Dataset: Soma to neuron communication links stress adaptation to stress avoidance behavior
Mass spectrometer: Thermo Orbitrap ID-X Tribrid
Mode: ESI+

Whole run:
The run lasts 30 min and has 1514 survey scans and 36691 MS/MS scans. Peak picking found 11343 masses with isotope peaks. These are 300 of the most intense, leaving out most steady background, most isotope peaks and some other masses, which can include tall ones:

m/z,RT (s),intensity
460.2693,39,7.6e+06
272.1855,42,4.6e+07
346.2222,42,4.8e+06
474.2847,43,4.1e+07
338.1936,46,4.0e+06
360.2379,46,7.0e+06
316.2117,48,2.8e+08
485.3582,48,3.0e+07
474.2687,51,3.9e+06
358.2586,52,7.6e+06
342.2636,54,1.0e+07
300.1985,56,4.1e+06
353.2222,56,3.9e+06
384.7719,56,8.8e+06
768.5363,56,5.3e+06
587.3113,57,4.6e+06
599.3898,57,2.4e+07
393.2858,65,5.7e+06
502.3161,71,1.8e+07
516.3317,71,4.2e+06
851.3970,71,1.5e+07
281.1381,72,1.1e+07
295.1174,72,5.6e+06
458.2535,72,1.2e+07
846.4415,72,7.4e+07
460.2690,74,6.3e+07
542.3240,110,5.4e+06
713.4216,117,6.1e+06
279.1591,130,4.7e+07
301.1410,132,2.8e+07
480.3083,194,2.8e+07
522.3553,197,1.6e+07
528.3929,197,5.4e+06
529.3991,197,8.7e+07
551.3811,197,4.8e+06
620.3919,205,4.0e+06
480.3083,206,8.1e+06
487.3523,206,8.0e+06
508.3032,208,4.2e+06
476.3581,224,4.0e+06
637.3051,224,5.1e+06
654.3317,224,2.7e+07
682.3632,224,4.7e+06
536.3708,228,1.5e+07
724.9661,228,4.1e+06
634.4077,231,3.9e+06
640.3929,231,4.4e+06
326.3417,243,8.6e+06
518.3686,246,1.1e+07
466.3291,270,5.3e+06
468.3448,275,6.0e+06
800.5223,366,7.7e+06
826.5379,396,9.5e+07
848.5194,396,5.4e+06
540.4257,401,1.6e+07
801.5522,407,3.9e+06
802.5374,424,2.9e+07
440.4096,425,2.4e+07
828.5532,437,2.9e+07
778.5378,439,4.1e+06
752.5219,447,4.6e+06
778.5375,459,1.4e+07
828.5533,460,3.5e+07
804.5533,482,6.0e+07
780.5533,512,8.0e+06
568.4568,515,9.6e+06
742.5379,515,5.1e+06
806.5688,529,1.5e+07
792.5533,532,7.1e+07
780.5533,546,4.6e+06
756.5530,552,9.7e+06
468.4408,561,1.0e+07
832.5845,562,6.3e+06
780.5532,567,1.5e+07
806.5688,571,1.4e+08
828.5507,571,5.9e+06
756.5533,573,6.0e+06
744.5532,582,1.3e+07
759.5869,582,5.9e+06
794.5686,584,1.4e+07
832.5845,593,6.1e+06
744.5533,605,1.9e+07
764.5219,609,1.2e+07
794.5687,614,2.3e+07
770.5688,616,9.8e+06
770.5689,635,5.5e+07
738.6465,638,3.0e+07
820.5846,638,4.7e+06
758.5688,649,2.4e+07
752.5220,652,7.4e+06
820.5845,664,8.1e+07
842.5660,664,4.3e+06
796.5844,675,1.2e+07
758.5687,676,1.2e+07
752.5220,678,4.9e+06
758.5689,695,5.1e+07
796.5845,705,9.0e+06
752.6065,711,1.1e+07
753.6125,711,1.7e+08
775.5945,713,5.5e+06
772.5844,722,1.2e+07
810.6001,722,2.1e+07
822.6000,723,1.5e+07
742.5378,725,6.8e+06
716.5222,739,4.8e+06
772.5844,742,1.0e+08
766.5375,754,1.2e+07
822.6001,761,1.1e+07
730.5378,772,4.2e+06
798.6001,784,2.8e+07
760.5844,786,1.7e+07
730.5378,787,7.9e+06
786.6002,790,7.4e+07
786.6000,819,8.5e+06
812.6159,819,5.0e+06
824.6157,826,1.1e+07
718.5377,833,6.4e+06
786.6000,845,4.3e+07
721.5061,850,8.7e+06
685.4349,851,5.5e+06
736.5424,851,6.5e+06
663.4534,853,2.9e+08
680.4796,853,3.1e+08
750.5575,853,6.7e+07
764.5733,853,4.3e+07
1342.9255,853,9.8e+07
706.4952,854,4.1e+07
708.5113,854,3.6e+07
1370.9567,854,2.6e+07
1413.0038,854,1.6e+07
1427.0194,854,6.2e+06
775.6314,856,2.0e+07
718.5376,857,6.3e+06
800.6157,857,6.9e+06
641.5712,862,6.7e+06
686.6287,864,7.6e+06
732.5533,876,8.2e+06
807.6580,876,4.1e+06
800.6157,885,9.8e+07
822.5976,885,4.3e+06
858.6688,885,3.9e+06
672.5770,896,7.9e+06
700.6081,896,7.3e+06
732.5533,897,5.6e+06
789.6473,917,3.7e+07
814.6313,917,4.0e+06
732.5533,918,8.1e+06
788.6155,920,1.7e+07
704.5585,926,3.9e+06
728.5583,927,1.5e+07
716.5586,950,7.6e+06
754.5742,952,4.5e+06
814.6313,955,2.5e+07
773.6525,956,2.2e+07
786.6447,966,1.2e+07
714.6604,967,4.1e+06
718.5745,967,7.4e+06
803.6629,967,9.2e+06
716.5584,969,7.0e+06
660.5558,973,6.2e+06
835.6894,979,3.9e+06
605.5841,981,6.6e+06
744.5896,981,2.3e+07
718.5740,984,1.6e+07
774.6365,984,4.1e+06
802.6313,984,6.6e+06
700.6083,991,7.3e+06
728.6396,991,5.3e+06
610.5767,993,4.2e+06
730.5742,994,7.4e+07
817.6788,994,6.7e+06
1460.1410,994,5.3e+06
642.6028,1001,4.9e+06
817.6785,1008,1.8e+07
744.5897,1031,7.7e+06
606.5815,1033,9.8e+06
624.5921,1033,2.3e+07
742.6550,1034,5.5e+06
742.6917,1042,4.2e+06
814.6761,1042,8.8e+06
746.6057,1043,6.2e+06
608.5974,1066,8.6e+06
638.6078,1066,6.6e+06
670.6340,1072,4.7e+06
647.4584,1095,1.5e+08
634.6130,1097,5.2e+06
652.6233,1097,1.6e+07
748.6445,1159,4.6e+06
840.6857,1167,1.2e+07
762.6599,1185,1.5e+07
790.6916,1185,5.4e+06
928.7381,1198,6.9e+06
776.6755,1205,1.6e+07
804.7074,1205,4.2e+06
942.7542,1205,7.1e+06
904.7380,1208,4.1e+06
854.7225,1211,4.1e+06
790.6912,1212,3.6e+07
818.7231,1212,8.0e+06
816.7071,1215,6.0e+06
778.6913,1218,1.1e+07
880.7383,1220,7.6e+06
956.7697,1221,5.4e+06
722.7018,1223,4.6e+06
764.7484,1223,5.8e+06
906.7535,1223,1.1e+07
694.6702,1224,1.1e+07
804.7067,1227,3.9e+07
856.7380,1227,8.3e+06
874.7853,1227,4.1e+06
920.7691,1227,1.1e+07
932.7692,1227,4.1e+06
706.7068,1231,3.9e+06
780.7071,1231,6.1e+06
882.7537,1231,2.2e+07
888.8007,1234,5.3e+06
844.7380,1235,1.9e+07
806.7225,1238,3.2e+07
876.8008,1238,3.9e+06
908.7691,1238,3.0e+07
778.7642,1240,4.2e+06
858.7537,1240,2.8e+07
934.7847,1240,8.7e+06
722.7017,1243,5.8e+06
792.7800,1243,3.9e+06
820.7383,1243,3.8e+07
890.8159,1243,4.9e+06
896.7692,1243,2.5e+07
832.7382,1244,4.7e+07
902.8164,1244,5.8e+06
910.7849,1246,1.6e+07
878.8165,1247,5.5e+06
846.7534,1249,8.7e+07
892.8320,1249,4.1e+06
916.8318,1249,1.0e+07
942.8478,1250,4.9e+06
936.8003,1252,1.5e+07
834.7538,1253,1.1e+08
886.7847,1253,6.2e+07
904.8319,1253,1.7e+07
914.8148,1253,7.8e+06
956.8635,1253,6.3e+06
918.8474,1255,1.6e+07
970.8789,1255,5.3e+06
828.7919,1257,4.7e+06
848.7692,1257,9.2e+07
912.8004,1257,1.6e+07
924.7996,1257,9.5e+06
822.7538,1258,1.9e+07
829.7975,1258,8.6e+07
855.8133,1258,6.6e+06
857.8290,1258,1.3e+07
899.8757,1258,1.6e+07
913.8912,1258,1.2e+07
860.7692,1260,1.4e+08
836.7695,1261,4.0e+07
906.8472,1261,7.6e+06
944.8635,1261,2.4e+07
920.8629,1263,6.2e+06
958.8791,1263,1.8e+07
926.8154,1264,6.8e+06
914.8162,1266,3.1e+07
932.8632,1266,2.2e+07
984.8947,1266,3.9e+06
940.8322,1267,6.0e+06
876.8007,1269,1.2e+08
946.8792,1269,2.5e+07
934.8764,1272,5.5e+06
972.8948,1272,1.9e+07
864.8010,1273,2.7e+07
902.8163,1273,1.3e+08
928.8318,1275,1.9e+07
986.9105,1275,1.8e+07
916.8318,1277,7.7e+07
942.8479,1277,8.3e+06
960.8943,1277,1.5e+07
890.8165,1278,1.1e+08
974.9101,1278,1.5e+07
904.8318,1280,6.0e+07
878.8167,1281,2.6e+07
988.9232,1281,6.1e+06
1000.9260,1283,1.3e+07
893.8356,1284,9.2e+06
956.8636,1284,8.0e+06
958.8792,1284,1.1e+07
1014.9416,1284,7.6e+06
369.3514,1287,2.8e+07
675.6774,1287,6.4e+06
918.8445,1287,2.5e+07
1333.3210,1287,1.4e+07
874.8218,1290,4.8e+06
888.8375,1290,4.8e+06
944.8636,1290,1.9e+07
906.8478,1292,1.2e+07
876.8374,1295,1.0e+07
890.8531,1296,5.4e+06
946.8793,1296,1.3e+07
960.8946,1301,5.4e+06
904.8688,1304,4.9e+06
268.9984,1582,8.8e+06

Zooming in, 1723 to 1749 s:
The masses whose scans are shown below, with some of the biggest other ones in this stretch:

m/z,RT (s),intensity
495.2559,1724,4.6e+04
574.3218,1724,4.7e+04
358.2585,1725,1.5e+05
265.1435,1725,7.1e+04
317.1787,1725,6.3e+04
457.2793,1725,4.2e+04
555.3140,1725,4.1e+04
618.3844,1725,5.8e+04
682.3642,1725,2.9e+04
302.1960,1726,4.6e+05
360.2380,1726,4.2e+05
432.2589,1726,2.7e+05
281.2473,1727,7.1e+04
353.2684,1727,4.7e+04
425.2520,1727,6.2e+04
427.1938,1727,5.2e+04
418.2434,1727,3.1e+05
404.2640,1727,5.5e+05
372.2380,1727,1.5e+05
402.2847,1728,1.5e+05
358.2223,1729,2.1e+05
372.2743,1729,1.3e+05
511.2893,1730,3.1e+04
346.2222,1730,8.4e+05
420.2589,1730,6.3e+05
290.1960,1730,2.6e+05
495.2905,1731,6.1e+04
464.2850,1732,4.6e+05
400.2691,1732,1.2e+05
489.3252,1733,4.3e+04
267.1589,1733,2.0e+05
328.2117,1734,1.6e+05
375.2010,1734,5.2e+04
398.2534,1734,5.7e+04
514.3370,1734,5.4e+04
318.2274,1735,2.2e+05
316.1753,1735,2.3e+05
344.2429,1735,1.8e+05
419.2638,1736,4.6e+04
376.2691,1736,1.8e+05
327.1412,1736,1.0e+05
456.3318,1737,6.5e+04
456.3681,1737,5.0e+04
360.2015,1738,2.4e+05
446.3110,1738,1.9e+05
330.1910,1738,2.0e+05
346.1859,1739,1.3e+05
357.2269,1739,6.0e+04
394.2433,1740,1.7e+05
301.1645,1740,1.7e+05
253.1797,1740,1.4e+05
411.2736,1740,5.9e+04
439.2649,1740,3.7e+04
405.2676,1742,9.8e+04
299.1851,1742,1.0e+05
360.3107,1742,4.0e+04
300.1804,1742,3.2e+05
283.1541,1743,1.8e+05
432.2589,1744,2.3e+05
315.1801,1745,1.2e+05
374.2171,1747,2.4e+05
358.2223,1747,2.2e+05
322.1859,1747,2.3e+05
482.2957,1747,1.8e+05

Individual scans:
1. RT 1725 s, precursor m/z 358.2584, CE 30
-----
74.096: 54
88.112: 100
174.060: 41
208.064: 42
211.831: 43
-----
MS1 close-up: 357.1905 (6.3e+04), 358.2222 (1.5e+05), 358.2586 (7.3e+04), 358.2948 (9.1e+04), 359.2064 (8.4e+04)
Tentative composition C19H36NO5+. This scan alone may not settle the call. Confidence 0.88. The spectrum may be mixed.
Annotated peaks:
m/z 74.096 C4H12N+
m/z 88.112 C5H14N+

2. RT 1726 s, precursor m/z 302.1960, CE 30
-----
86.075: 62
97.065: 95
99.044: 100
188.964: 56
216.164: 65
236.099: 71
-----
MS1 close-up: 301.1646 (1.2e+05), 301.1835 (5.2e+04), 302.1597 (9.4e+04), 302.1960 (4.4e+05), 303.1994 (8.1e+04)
Tentative composition C15H28NO5+. Some main peaks are unassigned, so the spectrum may be mixed.

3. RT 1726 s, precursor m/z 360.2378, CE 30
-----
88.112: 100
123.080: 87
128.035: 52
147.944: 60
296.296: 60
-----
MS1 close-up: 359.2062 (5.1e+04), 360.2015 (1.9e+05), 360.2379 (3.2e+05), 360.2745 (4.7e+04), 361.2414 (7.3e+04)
Tentative composition C18H34NO6+. This scan alone may not settle the call. Confidence 0.89.
Annotated peaks:
m/z 88.112 C5H14N+
m/z 123.080 C8H11O+

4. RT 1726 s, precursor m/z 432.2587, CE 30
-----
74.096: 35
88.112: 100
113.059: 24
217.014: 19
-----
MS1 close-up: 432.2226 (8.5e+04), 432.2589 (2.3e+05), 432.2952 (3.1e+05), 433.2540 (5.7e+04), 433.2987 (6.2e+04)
Tentative composition C21H38NO8+. This scan alone may not settle the call. Confidence 0.83. The spectrum may be mixed.
Annotated peaks:
m/z 74.096 C4H12N+
m/z 88.112 C5H14N+
m/z 113.059 C6H9O2+

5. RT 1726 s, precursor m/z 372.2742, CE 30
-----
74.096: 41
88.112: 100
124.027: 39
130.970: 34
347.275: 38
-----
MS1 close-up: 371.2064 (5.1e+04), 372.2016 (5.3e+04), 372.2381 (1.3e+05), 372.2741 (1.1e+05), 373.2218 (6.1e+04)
Tentative composition C20H38NO5+. Confidence 0.68. The spectrum may be mixed.

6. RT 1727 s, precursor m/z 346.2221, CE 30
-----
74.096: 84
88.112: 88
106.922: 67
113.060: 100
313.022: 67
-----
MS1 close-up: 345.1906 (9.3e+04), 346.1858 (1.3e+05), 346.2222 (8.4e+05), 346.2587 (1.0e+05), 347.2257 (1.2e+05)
Tentative composition C17H32NO6+. This scan alone may not settle the call. Confidence 0.88.
Annotated peaks:
m/z 74.096 C4H12N+
m/z 88.112 C5H14N+
m/z 113.060 C6H9O2+
Chance of each structure for C17H28O6 [M+NH4]+:
CCCCCCCCCCC(C(=O)O)C1(C(=O)O)CCC(=O)O1 0.21
none of these 0.79

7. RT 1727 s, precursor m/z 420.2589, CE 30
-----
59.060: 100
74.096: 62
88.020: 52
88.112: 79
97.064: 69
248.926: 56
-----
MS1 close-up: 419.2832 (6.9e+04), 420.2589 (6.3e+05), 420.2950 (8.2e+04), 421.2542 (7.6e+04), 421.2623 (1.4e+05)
Ion formula C20H38NO8+; adduct and structure open. This scan alone may not settle the call. Confidence 0.96.
Annotated peaks:
m/z 74.096 C4H12N+
m/z 88.112 C5H14N+
m/z 97.064 C6H9O+

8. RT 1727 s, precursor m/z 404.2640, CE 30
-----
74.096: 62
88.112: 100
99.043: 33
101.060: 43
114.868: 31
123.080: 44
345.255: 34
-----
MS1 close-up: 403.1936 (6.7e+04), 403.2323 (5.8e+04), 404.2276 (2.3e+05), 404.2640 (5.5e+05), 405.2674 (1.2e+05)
Tentative composition C20H38NO7+. Confidence 0.55.
Annotated peaks:
m/z 74.096 C4H12N+
m/z 88.112 C5H14N+
m/z 99.043 C5H7O2+
m/z 101.060 C5H9O2+
m/z 123.080 C8H11O+

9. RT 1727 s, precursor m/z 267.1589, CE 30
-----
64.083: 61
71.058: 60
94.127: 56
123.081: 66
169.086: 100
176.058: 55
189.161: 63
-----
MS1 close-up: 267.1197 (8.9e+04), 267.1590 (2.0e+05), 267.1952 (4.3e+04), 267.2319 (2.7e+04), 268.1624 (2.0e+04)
Tentative composition C15H23O4+. Some main peaks are unassigned, so the spectrum may be mixed.

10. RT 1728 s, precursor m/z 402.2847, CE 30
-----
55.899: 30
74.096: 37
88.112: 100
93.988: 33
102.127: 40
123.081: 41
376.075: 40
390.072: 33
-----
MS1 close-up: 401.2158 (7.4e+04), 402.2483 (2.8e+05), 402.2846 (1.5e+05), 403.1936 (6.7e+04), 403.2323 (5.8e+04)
Tentative composition C21H40NO6+. Confidence 0.58. The spectrum may be mixed.
Annotated peaks:
m/z 74.096 C4H12N+
m/z 88.112 C5H14N+
m/z 102.127 C6H16N+

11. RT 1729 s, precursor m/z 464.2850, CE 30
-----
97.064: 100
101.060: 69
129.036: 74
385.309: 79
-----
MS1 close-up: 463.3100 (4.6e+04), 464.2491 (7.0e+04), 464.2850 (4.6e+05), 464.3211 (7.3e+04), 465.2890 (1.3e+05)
Likely formula C22H38O9 ([M+NH4]+, ion C22H42NO9+). This scan alone may not settle the call. Confidence 0.70.
Annotated peaks:
m/z 97.064 C6H9O+
m/z 101.060 C5H9O2+

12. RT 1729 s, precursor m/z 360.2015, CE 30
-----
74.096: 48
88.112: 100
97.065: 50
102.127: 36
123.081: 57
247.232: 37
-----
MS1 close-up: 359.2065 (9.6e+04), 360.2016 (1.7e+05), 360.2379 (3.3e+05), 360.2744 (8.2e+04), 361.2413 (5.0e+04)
Tentative composition C17H30NO7+. This scan alone may not settle the call. Confidence 0.87. The spectrum may be mixed.
Annotated peaks:
m/z 74.096 C4H12N+
m/z 88.112 C5H14N+
m/z 97.065 C6H9O+
m/z 102.127 C6H16N+
m/z 123.081 C8H11O+

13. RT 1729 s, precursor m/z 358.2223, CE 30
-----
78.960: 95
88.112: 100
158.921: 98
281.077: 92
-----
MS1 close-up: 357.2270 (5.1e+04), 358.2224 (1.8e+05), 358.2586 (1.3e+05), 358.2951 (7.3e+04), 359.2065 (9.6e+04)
Tentative composition C18H32NO6+. This scan alone may not settle the call. Some main peaks are unassigned, so the spectrum may be mixed. The spectrum may be mixed.

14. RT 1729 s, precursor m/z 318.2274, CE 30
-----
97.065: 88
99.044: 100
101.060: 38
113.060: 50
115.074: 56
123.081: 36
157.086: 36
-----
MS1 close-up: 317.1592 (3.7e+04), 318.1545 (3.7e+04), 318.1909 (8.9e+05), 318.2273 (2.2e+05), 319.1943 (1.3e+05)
Tentative composition C16H32NO5+. Confidence 0.83. The spectrum may be mixed.
Annotated peaks:
m/z 97.065 C6H9O+
m/z 99.044 C5H7O2+
m/z 101.060 C5H9O2+
m/z 113.060 C6H9O2+
m/z 115.074 C6H11O2+
m/z 123.081 C8H11O+
m/z 157.086 C8H13O3+

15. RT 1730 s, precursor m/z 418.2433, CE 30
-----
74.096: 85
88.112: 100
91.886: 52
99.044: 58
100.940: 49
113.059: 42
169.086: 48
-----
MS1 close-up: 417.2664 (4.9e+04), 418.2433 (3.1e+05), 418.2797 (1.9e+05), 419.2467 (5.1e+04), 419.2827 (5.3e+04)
Tentative composition C20H36NO8+. This ion alone may not settle the call. Confidence 0.70. The spectrum may be mixed.
Annotated peaks:
m/z 74.096 C4H12N+
m/z 88.112 C5H14N+
m/z 99.044 C5H7O2+
m/z 113.059 C6H9O2+
m/z 169.086 C9H13O3+

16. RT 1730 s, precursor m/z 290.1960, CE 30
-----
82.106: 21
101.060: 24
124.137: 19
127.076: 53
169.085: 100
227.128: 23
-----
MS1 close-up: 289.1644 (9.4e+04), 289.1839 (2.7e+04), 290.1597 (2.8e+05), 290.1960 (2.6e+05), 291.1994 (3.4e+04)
Likely formula C14H24O5 ([M+NH4]+, ion C14H28NO5+). Some main peaks are unassigned, so the spectrum may be mixed. The spectrum may be mixed.

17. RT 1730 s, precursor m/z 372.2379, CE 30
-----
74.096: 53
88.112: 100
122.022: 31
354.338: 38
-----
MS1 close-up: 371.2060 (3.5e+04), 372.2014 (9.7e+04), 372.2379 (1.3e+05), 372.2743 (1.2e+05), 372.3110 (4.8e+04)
Tentative composition C19H34NO6+. This scan alone may not settle the call. Confidence 0.83. The spectrum may be mixed.
Annotated peaks:
m/z 74.096 C4H12N+
m/z 88.112 C5H14N+

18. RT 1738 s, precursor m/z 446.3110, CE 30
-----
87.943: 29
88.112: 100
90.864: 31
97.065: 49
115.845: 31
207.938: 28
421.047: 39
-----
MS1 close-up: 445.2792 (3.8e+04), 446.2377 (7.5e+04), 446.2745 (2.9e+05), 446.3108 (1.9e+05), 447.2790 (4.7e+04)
Tentative composition C23H44NO7+. This scan alone may not settle the call. Some main peaks are unassigned, so the spectrum may be mixed. The spectrum may be mixed.

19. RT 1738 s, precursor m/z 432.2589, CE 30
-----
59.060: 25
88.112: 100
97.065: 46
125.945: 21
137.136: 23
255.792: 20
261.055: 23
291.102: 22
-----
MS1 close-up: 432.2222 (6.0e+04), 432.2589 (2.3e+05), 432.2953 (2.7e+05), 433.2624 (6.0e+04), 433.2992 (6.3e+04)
By mass alone: 97.065 C6H9O+, 88.112 C5H14N+, 59.060 C2H7N2+. The spectrum may be mixed.

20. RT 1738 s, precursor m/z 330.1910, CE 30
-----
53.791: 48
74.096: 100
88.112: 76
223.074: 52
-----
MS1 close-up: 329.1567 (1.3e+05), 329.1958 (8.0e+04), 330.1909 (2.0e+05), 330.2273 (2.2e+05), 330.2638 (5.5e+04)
Ion formula C16H28NO6+; adduct and structure open. Confidence 0.92. The spectrum may be mixed.
Annotated peaks:
m/z 74.096 C4H12N+
m/z 88.112 C5H14N+
Chance of each structure for C16H27NO6 [M+H]+:
Gabapentin enacarbil, CC(OC(=O)NCC1(CC(=O)O)CCCCC1)OC(=O)C(C)C 0.26
none of these 0.74

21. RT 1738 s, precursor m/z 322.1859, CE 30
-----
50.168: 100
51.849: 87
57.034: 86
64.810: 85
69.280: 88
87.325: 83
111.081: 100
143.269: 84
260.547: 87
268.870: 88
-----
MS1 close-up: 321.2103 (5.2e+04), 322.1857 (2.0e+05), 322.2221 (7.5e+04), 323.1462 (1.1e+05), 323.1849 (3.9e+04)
Ion formula C14H28NO7+; adduct and structure open. This scan alone may not settle the call. Some main peaks are unassigned, so the spectrum may be mixed.

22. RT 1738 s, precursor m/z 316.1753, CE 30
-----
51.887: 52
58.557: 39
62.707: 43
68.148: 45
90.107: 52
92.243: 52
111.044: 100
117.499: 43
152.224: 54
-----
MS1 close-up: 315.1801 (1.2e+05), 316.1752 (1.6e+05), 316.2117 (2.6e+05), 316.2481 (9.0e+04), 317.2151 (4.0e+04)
Tentative composition C15H26NO6+. This scan alone may not settle the call. Some main peaks are unassigned, so the spectrum may be mixed. The spectrum may be mixed.

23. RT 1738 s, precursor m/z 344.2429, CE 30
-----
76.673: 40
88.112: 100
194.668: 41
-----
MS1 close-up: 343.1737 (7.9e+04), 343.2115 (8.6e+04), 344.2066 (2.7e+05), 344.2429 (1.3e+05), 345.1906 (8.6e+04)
Tentative composition C18H34NO5+. This scan alone may not settle the call. Confidence 0.88. The spectrum may be mixed.
Annotated peaks:
m/z 88.112 C5H14N+

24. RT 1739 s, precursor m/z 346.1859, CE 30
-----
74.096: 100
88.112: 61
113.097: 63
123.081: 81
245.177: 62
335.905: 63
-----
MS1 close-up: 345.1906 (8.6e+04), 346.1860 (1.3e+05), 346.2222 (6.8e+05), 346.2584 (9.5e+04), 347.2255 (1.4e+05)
Tentative composition C16H28NO7+. This scan alone may not settle the call. Confidence 0.70. The spectrum may be mixed.
Annotated peaks:
m/z 74.096 C4H12N+
m/z 88.112 C5H14N+
m/z 113.097 C7H13O+
m/z 123.081 C8H11O+

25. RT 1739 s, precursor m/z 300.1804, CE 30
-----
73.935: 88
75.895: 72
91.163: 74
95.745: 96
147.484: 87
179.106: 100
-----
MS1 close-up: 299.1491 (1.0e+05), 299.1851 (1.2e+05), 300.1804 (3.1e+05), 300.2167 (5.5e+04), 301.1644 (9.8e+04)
Tentative composition C15H26NO5+. Some main peaks are unassigned, so the spectrum may be mixed.

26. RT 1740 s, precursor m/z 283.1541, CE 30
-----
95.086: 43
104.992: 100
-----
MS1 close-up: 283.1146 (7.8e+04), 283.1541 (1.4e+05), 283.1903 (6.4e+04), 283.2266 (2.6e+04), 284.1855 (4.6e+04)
Tentative composition C15H23O5+. This ion alone may not settle the call. Some main peaks are unassigned, so the spectrum may be mixed. The spectrum may be mixed.

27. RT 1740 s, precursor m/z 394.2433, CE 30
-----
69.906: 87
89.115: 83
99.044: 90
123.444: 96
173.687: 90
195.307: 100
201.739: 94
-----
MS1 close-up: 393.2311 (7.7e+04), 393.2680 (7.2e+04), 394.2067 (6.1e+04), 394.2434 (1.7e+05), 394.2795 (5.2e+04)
Tentative composition C18H36NO8+. This ion alone may not settle the call. Some main peaks are unassigned, so the spectrum may be mixed.

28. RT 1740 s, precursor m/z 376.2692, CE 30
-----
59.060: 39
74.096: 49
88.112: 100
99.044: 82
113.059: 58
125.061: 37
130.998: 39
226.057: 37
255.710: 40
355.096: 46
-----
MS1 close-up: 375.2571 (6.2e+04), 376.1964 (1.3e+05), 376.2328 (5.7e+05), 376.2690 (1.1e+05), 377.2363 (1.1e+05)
Tentative composition C19H38NO6+. This scan alone may not settle the call. Confidence 0.70. The spectrum may be mixed.
Annotated peaks:
m/z 74.096 C4H12N+
m/z 88.112 C5H14N+
m/z 99.044 C5H7O2+
m/z 113.059 C6H9O2+
m/z 130.998 C4H3O5+

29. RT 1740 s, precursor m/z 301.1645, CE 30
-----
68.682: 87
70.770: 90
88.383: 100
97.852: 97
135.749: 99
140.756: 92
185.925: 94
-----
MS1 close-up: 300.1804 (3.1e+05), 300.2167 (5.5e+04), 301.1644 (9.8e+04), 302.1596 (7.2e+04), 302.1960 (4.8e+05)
Tentative composition C15H25O6+. This ion alone may not settle the call. Some main peaks are unassigned, so the spectrum may be mixed.

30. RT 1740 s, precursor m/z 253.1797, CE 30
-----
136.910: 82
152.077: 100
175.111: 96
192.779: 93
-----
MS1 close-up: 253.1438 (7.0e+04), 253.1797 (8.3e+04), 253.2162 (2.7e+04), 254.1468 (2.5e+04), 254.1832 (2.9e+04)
Ion formula C15H25O3+; adduct and structure open. This scan alone may not settle the call. Some main peaks are unassigned, so the spectrum may be mixed. The spectrum may be mixed.

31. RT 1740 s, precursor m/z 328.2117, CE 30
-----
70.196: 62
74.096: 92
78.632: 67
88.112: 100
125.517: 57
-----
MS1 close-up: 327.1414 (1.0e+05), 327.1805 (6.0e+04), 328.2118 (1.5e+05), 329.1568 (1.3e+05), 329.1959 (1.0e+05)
Tentative composition C17H30NO5+. This ion alone may not settle the call. Confidence 0.87.
Annotated peaks:
m/z 74.096 C4H12N+
m/z 88.112 C5H14N+

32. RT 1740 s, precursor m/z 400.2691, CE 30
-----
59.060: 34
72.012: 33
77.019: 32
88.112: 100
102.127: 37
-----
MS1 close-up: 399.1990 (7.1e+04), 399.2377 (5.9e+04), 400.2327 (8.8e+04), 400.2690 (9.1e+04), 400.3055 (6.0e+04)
Ion formula C21H38NO6+; adduct and structure open. This scan alone may not settle the call. Confidence 0.91. The spectrum may be mixed.
Annotated peaks:
m/z 88.112 C5H14N+
m/z 102.127 C6H16N+
Chance of each structure for C21H37NO6 [M+H]+:
C=C(C)C(=O)OCCNC(=O)OCCCCCC(=O)OCC(CC)CCCC 0.12
none of these 0.88

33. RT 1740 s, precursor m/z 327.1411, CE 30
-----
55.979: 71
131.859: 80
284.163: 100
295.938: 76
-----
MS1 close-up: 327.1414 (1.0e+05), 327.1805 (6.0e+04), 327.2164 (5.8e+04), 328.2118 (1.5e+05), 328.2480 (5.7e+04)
Tentative composition C14H24NaO7+. This ion alone may not settle the call. Some main peaks are unassigned, so the spectrum may be mixed. The spectrum may be mixed.

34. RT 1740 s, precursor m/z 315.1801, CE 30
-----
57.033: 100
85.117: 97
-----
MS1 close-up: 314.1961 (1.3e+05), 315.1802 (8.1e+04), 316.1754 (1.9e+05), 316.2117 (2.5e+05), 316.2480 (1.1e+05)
Tentative composition C16H27O6+. This ion alone may not settle the call. Confidence 0.72.
Annotated peaks:
m/z 57.033 C3H5O+

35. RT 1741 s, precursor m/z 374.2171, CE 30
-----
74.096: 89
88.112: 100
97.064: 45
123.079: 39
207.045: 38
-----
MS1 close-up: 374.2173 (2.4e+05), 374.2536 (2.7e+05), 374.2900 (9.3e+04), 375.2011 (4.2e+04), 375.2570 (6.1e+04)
Tentative composition C18H32NO7+. This scan alone may not settle the call. Confidence 0.85. The spectrum may be mixed.
Annotated peaks:
m/z 74.096 C4H12N+
m/z 88.112 C5H14N+
m/z 97.064 C6H9O+
m/z 123.079 C8H11O+

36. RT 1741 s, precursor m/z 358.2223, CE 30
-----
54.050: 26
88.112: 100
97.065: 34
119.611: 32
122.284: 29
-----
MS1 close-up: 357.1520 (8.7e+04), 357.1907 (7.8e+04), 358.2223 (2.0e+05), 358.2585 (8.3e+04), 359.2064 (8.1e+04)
Tentative composition C18H32NO6+. This scan alone may not settle the call. Confidence 0.83. The spectrum may be mixed.
Annotated peaks:
m/z 88.112 C5H14N+
m/z 97.065 C6H9O+

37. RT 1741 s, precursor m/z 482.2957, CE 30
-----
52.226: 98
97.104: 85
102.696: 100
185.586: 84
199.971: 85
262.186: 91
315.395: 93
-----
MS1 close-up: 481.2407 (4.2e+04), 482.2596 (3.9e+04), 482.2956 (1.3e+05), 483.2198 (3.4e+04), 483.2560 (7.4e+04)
Tentative composition C22H44NO10+. This ion alone may not settle the call. Some main peaks are unassigned, so the spectrum may be mixed.

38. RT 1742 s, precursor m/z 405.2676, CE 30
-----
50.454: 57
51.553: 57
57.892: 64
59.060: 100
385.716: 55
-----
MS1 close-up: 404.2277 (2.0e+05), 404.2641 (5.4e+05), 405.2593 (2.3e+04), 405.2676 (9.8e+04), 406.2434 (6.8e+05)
Tentative composition C20H38NO7+. The selected precursor is its M+1 isotope peak. The spectrum may be mixed.

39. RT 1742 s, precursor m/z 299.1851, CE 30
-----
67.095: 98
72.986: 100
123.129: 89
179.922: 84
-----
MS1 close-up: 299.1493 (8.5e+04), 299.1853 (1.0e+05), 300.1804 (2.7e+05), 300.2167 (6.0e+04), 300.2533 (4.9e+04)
Tentative composition C16H27O5+. This ion alone may not settle the call. Some main peaks are unassigned, so the spectrum may be mixed. The spectrum may be mixed.

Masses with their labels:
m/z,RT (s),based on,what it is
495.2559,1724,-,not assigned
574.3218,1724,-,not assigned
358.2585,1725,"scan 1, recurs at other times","tentatively C19H36NO5+ (the spectrum may be mixed) (perhaps background, or a peak's tail)"
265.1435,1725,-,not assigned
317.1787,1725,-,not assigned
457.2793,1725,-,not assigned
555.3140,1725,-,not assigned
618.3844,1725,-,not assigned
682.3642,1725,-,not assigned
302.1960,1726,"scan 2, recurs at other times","tentatively C15H28NO5+ (the spectrum may be mixed) (perhaps background, or a peak's tail)"
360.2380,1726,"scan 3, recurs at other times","tentatively C18H34NO6+ (perhaps background, or a peak's tail)"
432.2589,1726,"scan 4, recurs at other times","tentatively C21H38NO8+ (the spectrum may be mixed) (perhaps background, or a peak's tail)"
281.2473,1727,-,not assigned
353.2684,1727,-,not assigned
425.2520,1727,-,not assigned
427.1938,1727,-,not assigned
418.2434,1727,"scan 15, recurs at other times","tentatively C20H36NO8+ (the spectrum may be mixed) (perhaps background, or a peak's tail)"
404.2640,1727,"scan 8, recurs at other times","tentatively C20H38NO7+ (perhaps background, or a peak's tail)"
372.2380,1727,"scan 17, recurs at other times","tentatively C19H34NO6+ (the spectrum may be mixed) (perhaps background, or a peak's tail)"
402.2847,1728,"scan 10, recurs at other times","tentatively C21H40NO6+ (the spectrum may be mixed) (perhaps background, or a peak's tail)"
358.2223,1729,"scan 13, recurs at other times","tentatively C18H32NO6+ (the spectrum may be mixed) (perhaps background, or a peak's tail)"
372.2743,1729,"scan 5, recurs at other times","tentatively C20H38NO5+ (the spectrum may be mixed) (perhaps background, or a peak's tail)"
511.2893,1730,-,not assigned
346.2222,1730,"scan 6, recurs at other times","tentatively C17H32NO6+ (perhaps background, or a peak's tail)"
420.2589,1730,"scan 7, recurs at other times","probably C20H38NO8+ (perhaps background, or a peak's tail)"
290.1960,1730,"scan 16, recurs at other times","probably C14H24O5 [M+NH4]+ (the spectrum may be mixed) (perhaps background, or a peak's tail)"
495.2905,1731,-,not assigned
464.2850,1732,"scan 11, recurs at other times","probably C22H38O9 [M+NH4]+ (perhaps background, or a peak's tail)"
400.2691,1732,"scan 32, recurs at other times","probably C21H38NO6+ (the spectrum may be mixed) (perhaps background, or a peak's tail)"
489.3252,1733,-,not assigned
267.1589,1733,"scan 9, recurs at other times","tentatively C15H23O4+ (the spectrum may be mixed) (perhaps background, or a peak's tail)"
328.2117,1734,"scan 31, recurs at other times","tentatively C17H30NO5+ (perhaps background, or a peak's tail)"
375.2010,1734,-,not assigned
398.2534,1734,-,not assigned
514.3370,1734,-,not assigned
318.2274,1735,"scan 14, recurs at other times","tentatively C16H32NO5+ (the spectrum may be mixed) (perhaps background, or a peak's tail)"
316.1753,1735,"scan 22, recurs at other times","tentatively C15H26NO6+ (the spectrum may be mixed) (perhaps background, or a peak's tail)"
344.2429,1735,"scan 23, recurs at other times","tentatively C18H34NO5+ (the spectrum may be mixed) (perhaps background, or a peak's tail)"
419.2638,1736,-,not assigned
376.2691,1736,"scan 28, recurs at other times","tentatively C19H38NO6+ (the spectrum may be mixed) (perhaps background, or a peak's tail)"
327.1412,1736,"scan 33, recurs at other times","tentatively C14H24NaO7+ (the spectrum may be mixed) (perhaps background, or a peak's tail)"
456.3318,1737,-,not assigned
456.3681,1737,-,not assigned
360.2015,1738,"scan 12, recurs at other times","tentatively C17H30NO7+ (the spectrum may be mixed) (perhaps background, or a peak's tail)"
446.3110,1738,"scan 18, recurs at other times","tentatively C23H44NO7+ (the spectrum may be mixed) (perhaps background, or a peak's tail)"
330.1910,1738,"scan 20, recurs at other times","C16H28NO6+ (the spectrum may be mixed) (perhaps background, or a peak's tail)"
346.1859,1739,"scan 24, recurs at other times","tentatively C16H28NO7+ (the spectrum may be mixed) (perhaps background, or a peak's tail)"
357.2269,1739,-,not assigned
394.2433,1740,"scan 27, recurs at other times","tentatively C18H36NO8+ (the spectrum may be mixed) (perhaps background, or a peak's tail)"
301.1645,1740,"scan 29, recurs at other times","tentatively C15H25O6+ (the spectrum may be mixed) (perhaps background, or a peak's tail)"
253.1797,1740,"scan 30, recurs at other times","probably C15H25O3+ (the spectrum may be mixed) (perhaps background, or a peak's tail)"
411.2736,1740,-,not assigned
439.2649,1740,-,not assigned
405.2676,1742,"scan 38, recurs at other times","perhaps an isotope peak of C20H38NO7+ (perhaps background, or a peak's tail)"
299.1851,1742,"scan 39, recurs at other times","tentatively C16H27O5+ (the spectrum may be mixed) (perhaps background, or a peak's tail)"
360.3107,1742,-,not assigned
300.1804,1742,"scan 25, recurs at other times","tentatively C15H26NO5+ (the spectrum may be mixed) (perhaps background, or a peak's tail)"
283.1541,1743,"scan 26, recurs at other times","tentatively C15H23O5+ (the spectrum may be mixed) (perhaps background, or a peak's tail)"
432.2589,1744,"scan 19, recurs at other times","not assigned (perhaps background, or a peak's tail)"
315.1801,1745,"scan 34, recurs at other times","tentatively C16H27O6+ (perhaps background, or a peak's tail)"
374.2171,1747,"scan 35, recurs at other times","tentatively C18H32NO7+ (the spectrum may be mixed) (perhaps background, or a peak's tail)"
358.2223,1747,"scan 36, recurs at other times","tentatively C18H32NO6+ (the spectrum may be mixed) (perhaps background, or a peak's tail)"
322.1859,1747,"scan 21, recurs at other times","probably C14H28NO7+ (the spectrum may be mixed) (perhaps background, or a peak's tail)"
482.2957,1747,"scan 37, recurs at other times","tentatively C22H44NO10+ (the spectrum may be mixed) (perhaps background, or a peak's tail)"